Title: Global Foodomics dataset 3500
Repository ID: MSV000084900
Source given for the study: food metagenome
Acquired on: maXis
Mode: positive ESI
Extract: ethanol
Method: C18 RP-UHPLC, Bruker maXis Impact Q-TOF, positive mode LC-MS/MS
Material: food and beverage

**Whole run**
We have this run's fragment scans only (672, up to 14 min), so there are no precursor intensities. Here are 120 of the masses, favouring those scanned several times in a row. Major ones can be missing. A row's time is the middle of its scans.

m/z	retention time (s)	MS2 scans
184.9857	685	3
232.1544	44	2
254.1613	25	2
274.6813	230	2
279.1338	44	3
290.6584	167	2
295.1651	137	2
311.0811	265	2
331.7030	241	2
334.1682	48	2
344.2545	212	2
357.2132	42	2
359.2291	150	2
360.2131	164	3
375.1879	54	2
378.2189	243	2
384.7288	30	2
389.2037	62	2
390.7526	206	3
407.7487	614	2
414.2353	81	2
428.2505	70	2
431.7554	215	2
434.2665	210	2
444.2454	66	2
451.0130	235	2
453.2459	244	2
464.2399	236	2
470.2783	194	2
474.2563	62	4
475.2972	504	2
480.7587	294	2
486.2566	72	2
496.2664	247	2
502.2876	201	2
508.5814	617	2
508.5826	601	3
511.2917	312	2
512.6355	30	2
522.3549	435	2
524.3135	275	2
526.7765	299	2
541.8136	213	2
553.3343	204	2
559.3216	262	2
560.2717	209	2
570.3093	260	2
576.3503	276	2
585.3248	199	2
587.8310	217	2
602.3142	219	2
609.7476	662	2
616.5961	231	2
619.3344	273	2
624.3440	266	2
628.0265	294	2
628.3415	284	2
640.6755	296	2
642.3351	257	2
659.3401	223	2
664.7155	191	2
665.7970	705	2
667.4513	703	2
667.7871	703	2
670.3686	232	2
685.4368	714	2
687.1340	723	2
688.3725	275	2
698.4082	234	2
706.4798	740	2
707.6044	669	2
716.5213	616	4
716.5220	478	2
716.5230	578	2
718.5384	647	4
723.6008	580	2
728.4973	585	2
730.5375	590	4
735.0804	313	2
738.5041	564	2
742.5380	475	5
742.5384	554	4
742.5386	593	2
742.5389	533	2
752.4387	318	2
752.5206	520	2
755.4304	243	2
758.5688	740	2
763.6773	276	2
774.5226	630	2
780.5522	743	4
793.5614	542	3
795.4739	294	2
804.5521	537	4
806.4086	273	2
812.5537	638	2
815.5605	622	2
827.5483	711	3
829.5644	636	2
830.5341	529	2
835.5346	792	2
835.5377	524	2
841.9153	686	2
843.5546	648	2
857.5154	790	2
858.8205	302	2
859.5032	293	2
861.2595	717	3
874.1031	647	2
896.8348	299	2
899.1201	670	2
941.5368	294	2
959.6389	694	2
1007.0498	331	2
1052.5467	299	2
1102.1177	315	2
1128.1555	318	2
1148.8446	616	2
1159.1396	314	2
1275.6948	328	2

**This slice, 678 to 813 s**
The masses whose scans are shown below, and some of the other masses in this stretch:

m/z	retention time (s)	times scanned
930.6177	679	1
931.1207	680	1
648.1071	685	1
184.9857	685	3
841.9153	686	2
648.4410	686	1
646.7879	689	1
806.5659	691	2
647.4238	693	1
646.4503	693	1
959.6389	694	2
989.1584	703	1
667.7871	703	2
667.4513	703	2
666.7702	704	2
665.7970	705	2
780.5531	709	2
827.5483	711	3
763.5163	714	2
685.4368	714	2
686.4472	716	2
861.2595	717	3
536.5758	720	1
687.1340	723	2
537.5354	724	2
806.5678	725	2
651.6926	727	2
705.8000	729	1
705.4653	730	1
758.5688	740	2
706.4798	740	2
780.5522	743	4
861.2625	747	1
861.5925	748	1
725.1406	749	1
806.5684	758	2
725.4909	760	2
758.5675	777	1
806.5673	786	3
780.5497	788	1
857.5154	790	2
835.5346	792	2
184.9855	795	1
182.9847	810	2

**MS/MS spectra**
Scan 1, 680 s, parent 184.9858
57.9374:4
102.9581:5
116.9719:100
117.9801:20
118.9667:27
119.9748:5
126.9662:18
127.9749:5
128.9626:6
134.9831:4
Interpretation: Likely inorganic or metal-containing ion.

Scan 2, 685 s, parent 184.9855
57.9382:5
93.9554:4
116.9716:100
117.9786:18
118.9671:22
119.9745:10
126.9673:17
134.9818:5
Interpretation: Likely inorganic or metal-containing ion.

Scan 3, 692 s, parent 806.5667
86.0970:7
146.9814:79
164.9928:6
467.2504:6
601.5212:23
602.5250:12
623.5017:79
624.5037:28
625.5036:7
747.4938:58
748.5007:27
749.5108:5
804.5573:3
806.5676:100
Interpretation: Tentative composition C44H82NNaO8P+. Class: Glycerophospholipids.
Peak formulas, by exact mass: 86.0970 = C5H12N+; 146.9814 = C2H5NaO4P+; 164.9928 = C2H7NaO5P+; 747.4938 = C41H73NaO8P+; 748.5007 = C41H74NaO8P+•; 749.5108 = C41H75NaO8P+; 806.5676 = C44H82NNaO8P+ (precursor)

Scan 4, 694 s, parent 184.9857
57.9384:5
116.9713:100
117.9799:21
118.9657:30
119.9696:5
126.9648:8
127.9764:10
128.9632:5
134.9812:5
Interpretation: Likely inorganic or metal-containing ion.

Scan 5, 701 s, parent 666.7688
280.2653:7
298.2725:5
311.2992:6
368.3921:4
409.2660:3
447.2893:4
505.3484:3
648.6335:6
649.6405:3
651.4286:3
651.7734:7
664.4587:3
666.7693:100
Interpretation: Likely inorganic or metal-containing ion. This scan alone may not settle the call.

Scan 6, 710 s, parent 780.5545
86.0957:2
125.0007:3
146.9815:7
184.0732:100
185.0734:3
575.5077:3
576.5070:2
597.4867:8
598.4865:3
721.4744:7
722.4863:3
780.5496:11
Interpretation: Tentative composition C42H80NNaO8P+.
Peak formulas, by exact mass: 146.9815 = C2H5NaO4P+; 721.4744 = C39H71NaO8P+; 780.5496 = C42H80NNaO8P+ (precursor)

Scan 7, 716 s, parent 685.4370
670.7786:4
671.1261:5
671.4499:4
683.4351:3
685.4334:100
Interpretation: The ion is C42H63NaO4P+. This ion alone may not settle the call.

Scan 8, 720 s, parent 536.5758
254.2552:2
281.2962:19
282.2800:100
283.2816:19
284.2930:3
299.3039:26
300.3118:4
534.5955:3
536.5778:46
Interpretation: Tentative composition C36H74NO+. This spectrum alone may not be enough to confirm it.
Candidates for C36H73NO [M+H]+, with the chance of each: N-octadecyloctadecanamide, CCCCCCCCCCCCCCCCCCNC(=O)CCCCCCCCCCCCCCCCC: 0.23; something else: 0.77
Peak formulas, by exact mass: 282.2800 = C18H36NO+; 536.5778 = C36H74NO+ (precursor)

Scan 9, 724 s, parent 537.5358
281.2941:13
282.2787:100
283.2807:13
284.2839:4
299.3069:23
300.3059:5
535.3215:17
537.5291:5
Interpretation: [M+H]+ of C34H68N2O2; a weak lead is N-[2-(hexadecanoylamino)ethyl]hexadecanamide, CCCCCCCCCCCCCCCC(=O)NCCNC(=O)CCCCCCCCCCCCCCC or something close to it. Class: Fatty Acyls.
Peak formulas, by exact mass: 281.2941 = C18H37N2+; 282.2787 = C18H36NO+; 299.3069 = C18H39N2O+; 537.5291 = C34H69N2O2+ (precursor)

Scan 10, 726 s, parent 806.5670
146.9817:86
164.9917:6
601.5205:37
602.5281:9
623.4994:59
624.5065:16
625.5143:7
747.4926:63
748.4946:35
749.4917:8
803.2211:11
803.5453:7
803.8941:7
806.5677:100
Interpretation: Tentative composition C44H82NNaO8P+. Class: Glycerophospholipids.
Peak formulas, by exact mass: 146.9817 = C2H5NaO4P+; 164.9917 = C2H7NaO5P+; 601.5205 = C39H69O4+; 624.5065 = C35H72NNaO4P+; 747.4926 = C41H73NaO8P+; 806.5677 = C44H82NNaO8P+ (precursor)

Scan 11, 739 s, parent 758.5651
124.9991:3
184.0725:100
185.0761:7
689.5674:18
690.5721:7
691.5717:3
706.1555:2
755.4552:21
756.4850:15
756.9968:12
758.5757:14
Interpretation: phosphatidylcholine; PC 34:2; C42H80NO8P; [M+H]+.
Peak formulas, by exact mass: 184.0725 = C5H15NO4P+; 758.5757 = C42H81NO8P+ (precursor)

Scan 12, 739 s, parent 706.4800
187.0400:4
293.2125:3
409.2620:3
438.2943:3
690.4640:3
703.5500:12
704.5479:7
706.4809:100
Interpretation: Tentative composition C40H69NO7P+. This scan alone may not settle the call.

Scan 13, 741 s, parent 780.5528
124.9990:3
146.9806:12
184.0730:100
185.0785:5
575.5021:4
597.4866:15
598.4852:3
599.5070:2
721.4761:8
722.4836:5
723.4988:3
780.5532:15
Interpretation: Comes out with scan 11, and the two masses fit one molecule, C42H80NO8P, as [M+H]+ there and [M+Na]+ here. The ion is then C42H80NNaO8P+.
Peak formulas, by exact mass: 721.4761 = C39H71NaO8P+; 780.5532 = C42H80NNaO8P+ (precursor)

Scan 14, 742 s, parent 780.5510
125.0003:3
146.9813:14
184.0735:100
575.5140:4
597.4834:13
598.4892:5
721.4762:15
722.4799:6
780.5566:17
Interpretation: Elutes with scan 11, and together they fit one molecule, C42H80NO8P, as [M+H]+ there and [M+Na]+ here. So this ion is probably C42H80NNaO8P+.
Peak formulas, by exact mass: 146.9813 = C2H5NaO4P+; 721.4762 = C39H71NaO8P+; 780.5566 = C42H80NNaO8P+ (precursor)

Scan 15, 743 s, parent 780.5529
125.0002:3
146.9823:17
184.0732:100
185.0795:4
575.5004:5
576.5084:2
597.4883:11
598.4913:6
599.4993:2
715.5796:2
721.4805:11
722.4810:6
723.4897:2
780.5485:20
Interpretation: Comes out with scan 11, and the two masses fit one molecule, C42H80NO8P, as [M+H]+ there and [M+Na]+ here. The ion is then C42H80NNaO8P+.
Peak formulas, by exact mass: 146.9823 = C2H5NaO4P+; 597.4883 = C39H65O4+; 598.4913 = C33H70NNaO4P+; 721.4805 = C39H71NaO8P+; 780.5485 = C42H80NNaO8P+ (precursor)

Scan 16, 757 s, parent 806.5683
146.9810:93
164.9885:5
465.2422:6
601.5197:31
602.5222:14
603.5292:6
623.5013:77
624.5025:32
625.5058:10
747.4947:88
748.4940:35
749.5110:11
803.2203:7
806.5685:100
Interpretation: Tentative composition C44H82NNaO8P+.
Peak formulas, by exact mass: 146.9810 = C2H5NaO4P+; 601.5197 = C39H69O4+; 603.5292 = C37H72NaO4+; 747.4947 = C41H73NaO8P+; 749.5110 = C41H75NaO8P+; 806.5685 = C44H82NNaO8P+ (precursor)

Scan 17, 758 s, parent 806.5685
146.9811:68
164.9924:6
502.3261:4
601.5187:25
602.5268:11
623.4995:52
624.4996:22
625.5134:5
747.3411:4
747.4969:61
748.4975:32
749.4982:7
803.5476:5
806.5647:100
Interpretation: Tentative composition C44H82NNaO8P+.
Peak formulas, by exact mass: 146.9811 = C2H5NaO4P+; 164.9924 = C2H7NaO5P+; 502.3261 = C24H50NNaO6P+; 747.4969 = C41H73NaO8P+; 748.4975 = C41H74NaO8P+•; 806.5647 = C44H82NNaO8P+ (precursor)

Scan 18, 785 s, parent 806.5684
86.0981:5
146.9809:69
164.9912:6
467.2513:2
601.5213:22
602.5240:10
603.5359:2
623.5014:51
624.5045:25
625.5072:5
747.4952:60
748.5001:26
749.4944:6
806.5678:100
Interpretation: Tentative composition C44H82NNaO8P+. Class: Glycerophospholipids.
Peak formulas, by exact mass: 146.9809 = C2H5NaO4P+; 747.4952 = C41H73NaO8P+; 806.5678 = C44H82NNaO8P+ (precursor)

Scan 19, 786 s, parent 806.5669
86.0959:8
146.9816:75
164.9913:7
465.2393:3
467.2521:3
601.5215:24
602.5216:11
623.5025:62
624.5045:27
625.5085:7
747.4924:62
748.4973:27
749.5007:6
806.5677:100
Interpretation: Tentative composition C44H82NNaO8P+.
Peak formulas, by exact mass: 86.0959 = C5H12N+; 146.9816 = C2H5NaO4P+; 747.4924 = C41H73NaO8P+; 806.5677 = C44H82NNaO8P+ (precursor)

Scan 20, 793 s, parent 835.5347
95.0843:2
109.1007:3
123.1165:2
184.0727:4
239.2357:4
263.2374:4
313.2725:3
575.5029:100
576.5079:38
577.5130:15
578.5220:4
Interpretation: A weak lead: PI 34:2, C43H79O13P, [M+H]+.
Peak formulas, by exact mass: 239.2357 = C16H31O+; 575.5029 = C37H67O4+

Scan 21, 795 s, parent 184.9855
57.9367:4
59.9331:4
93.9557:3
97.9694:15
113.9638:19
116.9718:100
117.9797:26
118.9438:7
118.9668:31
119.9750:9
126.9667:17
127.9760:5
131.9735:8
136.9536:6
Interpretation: Likely inorganic or metal-containing ion.

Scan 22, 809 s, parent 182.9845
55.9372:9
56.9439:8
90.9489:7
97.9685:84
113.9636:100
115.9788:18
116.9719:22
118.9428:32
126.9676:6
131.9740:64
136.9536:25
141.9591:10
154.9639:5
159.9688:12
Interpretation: Likely inorganic or metal-containing ion.

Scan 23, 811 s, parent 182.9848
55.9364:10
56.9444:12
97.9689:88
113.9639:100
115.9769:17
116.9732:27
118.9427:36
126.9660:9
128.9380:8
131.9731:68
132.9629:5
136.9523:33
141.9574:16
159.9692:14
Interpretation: Likely inorganic or metal-containing ion.

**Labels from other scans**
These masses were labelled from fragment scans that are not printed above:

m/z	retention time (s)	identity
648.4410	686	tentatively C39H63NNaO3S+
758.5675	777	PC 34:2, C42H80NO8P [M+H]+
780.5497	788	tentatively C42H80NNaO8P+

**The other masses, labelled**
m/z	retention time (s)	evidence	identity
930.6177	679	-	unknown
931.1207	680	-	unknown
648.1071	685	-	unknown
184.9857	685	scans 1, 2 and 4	probably an inorganic or metal-containing ion
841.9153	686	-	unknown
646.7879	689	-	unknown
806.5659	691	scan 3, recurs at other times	tentatively C44H82NNaO8P+ (perhaps background, or a peak's tail)
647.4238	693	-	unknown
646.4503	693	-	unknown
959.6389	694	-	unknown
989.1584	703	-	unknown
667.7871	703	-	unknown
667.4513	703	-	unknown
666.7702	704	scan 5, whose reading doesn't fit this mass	unknown
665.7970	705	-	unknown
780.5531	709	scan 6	tentatively C42H80NNaO8P+
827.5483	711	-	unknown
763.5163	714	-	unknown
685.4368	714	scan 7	probably C42H63NaO4P+
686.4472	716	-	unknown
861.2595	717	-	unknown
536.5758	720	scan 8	tentatively C36H74NO+
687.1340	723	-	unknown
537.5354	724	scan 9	tentatively N-[2-(hexadecanoylamino)ethyl]hexadecanamide or an isomer, C34H68N2O2 [M+H]+, usually a lab contaminant
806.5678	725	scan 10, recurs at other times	tentatively C44H82NNaO8P+ (perhaps background, or a peak's tail)
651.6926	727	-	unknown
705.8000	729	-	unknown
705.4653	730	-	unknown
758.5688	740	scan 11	PC 34:2, C42H80NO8P [M+H]+
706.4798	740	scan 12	tentatively C40H69NO7P+
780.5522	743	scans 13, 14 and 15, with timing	probably [M+Na]+ of the molecule that gives 758.5688 (PC 34:2)
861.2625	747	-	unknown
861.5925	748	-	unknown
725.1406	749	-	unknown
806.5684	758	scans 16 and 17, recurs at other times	tentatively C44H82NNaO8P+ (perhaps background, or a peak's tail)
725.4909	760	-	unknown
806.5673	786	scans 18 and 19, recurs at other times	tentatively C44H82NNaO8P+ (perhaps background, or a peak's tail)
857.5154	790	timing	probably [M+Na]+ of the molecule that gives 835.5346 (tentatively PI 34:2)
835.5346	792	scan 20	tentatively PI 34:2, C43H79O13P [M+H]+
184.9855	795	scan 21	probably an inorganic or metal-containing ion
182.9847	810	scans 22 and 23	probably an inorganic or metal-containing ion

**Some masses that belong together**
- At 740 s, 2 masses probably come from one molecule, PC 34:2 (C42H80NO8P): 758.5688 [M+H]+ and 780.5522 [M+Na]+.
- At 792 s, 2 masses probably come from one molecule, tentatively PI 34:2 (C43H79O13P): 835.5346 [M+H]+ and 857.5154 [M+Na]+.